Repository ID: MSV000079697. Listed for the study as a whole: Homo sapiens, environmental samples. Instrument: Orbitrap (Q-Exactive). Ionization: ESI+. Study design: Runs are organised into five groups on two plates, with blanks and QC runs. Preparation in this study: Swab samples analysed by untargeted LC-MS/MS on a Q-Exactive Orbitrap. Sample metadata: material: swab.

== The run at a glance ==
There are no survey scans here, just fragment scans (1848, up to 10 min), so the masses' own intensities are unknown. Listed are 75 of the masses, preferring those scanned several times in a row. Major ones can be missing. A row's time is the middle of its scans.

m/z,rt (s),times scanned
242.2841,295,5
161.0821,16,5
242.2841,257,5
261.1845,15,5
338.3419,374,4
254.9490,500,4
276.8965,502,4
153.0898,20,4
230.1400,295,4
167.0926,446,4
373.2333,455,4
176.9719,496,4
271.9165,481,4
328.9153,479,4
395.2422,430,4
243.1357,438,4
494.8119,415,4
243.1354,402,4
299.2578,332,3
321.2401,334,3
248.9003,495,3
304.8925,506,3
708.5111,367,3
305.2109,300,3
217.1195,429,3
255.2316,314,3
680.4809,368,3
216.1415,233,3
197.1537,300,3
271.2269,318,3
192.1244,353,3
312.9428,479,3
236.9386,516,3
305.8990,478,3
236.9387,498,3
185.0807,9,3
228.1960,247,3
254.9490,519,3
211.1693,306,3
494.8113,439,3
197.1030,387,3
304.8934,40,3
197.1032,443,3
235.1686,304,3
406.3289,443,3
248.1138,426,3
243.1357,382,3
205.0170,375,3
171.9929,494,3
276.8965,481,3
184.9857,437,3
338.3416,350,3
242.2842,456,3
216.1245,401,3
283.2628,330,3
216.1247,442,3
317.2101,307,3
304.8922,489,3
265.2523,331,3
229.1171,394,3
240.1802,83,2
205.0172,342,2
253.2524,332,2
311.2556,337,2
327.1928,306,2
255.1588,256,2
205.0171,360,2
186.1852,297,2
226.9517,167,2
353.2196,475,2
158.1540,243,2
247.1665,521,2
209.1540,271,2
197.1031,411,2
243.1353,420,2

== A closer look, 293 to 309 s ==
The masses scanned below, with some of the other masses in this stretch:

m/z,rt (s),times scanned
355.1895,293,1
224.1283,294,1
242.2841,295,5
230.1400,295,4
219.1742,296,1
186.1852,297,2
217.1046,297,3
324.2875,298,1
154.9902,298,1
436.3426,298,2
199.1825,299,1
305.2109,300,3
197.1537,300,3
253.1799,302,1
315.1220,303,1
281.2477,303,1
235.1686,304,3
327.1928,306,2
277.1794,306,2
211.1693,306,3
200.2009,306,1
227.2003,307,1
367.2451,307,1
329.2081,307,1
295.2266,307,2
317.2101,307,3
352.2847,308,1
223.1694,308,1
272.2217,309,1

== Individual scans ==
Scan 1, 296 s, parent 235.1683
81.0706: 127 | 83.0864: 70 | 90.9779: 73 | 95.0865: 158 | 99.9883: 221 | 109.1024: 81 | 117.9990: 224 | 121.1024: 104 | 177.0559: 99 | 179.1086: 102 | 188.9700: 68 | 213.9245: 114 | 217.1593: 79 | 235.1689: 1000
Tentative composition C15H23O2+. This scan alone may not settle the call.

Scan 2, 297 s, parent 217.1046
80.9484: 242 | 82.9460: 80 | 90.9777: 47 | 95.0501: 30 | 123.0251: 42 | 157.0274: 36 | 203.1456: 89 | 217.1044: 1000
Reads as inorganic or metal-containing ion.

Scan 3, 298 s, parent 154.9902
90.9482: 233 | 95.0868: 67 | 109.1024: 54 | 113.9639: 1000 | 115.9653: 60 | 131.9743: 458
Probably not a sample metabolite as such: iron adduct ion, FeC4H7N2O+.

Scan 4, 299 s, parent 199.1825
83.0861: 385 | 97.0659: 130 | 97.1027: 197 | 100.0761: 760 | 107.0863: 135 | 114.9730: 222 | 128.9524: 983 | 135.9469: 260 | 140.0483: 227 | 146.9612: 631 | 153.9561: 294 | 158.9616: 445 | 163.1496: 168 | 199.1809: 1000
Small ions: 100.0761 C5H10NO+, 83.0861 C6H11+. Formula: undetermined. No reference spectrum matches.

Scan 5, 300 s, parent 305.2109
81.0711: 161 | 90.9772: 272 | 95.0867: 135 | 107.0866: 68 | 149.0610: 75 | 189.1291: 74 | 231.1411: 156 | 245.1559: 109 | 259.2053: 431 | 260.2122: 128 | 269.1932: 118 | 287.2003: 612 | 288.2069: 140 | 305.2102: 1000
Likely formula C19H28O3 ([M+H]+, ion C19H29O3+).

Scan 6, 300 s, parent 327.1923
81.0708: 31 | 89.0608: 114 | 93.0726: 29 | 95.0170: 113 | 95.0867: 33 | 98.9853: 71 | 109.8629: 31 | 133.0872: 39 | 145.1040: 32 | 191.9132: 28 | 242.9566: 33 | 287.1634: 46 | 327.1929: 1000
Tentative composition C19H28NaO3+. Another ion of the same compound would help confirm this.
Annotated peaks:
- 81.0708 = C6H9+
- 95.0867 = C7H11+
- 287.1634 = C16H24NaO3+ loss of C3H4
- 327.1929 = C19H28NaO3+ precursor

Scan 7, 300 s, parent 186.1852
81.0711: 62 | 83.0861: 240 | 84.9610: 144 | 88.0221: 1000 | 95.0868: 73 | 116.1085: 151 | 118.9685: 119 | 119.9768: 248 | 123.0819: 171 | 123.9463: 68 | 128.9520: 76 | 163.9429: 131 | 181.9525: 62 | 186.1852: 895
Tentative composition C11H24NO+. Much of the strong signal is not assigned to this ion.

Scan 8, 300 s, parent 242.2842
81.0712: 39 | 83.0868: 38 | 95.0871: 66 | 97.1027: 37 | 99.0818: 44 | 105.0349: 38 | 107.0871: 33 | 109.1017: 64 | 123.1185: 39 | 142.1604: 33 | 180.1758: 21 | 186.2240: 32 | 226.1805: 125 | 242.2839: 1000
Tentative composition C16H36N+.

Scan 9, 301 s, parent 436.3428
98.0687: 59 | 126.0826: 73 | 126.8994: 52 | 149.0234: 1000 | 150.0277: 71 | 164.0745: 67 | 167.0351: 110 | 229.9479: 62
Ion formula C26H46NO4+; adduct and structure open. Class: Benzene and substituted derivatives. This scan alone may not settle the call.
Annotated peaks:
- 149.0234 = C8H5O3+
- 167.0351 = C8H7O4+
Possible structures for C26H42O4 [M+NH4]+ (probability):
- Dinonyl phthalate, CCCCCCCCCOC(=O)c1ccccc1C(=O)OCCCCCCCCC, p=0.24
- 2-octadecoxycarbonylbenzoic acid, CCCCCCCCCCCCCCCCCCOC(=O)c1ccccc1C(=O)O, p=0.07
- Octyl decyl phthalate, CCCCCCCCCCOC(=O)c1ccccc1C(=O)OCCCCCCCC, p=0.05
- 2-(11-methylheptadecoxycarbonyl)benzoic acid, CCCCCCC(C)CCCCCCCCCCOC(=O)c1ccccc1C(=O)O, p=0.03
- Di(2,6-dimethyl-4-heptyl) phthalate, CC(C)CC(CC(C)C)OC(=O)c1ccccc1C(=O)OC(CC(C)C)CC(C)C, p=0.03
- other, p=0.58

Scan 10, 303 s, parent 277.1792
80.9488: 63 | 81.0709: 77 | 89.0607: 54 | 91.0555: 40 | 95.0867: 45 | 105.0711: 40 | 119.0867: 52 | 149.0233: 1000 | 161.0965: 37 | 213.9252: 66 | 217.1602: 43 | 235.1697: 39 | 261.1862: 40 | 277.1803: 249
Tentative composition C17H25O3+. This scan alone may not settle the call.
Annotated peaks:
- 81.0709 = C6H9+ loss of C11H16O3
- 95.0867 = C7H11+ loss of C10H14O3
- 105.0711 = C8H9+ loss of C9H16O3
- 119.0867 = C9H11+ loss of C8H14O3
- 149.0233 = C8H5O3+ loss of C9H20
- 217.1602 = C15H21O+ loss of C2H4O2
- 277.1803 = C17H25O3+ precursor

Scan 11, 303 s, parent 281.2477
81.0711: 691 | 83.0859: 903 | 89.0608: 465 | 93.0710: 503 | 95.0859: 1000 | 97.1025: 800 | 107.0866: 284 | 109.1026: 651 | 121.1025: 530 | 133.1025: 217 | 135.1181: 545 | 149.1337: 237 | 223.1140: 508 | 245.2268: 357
Ion formula C18H33O2+; adduct and structure open. This scan alone may not settle the call.
Annotated peaks:
- 81.0711 = C6H9+
- 83.0859 = C6H11+ loss of C12H22O2
- 93.0710 = C7H9+ loss of C11H24O2
- 95.0859 = C7H11+ loss of C11H22O2
- 107.0866 = C8H11+ loss of C10H22O2
- 121.1025 = C9H13+ loss of C9H20O2
- 133.1025 = C10H13+
- 135.1181 = C10H15+ loss of C8H18O2
- 149.1337 = C11H17+ loss of C7H16O2
- 245.2268 = C18H29+ loss of 2 H2O

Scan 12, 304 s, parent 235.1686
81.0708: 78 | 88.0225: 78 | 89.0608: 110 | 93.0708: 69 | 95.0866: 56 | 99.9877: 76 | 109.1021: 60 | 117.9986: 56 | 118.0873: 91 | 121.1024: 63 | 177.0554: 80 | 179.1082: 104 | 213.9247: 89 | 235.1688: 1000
Tentative composition C15H23O2+. This scan alone may not settle the call.

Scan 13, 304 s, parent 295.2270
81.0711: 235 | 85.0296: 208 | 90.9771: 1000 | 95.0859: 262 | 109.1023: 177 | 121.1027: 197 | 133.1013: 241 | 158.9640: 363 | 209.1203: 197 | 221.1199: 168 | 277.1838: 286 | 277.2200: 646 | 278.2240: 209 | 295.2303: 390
Tentative composition C18H31O3+.

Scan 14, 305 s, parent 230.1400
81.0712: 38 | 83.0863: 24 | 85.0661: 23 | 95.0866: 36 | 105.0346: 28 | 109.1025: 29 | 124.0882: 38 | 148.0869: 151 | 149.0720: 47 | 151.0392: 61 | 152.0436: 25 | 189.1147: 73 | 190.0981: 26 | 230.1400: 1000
Tentative composition C12H16N5+. The call may need more than this one scan.
Annotated peaks:
- 83.0863 = C6H11+ loss of C6H5N5
- 95.0866 = C7H11+ loss of C5H5N5
- 124.0882 = C6H10N3+ loss of C6H6N2
- 148.0869 = C8H10N3+ loss of C4H6N2
- 189.1147 = C10H13N4+ loss of C2H3N
- 230.1400 = C12H16N5+ precursor

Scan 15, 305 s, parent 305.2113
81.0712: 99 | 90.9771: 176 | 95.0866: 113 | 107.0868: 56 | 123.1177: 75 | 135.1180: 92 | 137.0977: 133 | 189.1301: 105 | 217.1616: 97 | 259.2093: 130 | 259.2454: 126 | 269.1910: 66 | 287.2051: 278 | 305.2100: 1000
Losses from the precursor: 2 H2O to 269.1910. Formula: undetermined. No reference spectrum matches.

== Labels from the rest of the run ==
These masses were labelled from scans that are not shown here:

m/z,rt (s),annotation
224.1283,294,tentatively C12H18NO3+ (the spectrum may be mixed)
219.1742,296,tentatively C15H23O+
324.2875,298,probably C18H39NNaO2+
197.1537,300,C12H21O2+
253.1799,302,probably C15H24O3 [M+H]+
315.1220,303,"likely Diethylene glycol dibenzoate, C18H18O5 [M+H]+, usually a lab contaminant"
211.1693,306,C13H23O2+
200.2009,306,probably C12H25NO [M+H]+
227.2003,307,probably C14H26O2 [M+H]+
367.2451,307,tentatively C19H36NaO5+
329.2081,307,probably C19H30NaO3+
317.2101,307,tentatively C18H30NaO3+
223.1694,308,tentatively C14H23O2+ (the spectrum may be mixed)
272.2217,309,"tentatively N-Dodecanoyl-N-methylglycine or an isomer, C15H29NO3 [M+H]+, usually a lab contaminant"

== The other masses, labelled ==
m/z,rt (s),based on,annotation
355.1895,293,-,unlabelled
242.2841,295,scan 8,tentatively C16H36N+
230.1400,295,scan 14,tentatively C12H16N5+
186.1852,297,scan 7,tentatively C11H24NO+ (the spectrum may be mixed)
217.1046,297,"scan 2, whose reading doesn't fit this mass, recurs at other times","unlabelled (perhaps background, or a peak's tail)"
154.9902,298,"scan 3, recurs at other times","probably an iron adduct ion (perhaps background, or a peak's tail)"
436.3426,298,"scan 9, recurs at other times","probably C26H46NO4+ (perhaps background, or a peak's tail)"
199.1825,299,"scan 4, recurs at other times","unlabelled (perhaps background, or a peak's tail)"
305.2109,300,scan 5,probably C19H28O3 [M+H]+
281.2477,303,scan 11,probably C18H33O2+
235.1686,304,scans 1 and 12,tentatively C15H23O2+
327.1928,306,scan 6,tentatively C19H28NaO3+
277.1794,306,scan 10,tentatively C17H25O3+
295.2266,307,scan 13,tentatively C18H31O3+
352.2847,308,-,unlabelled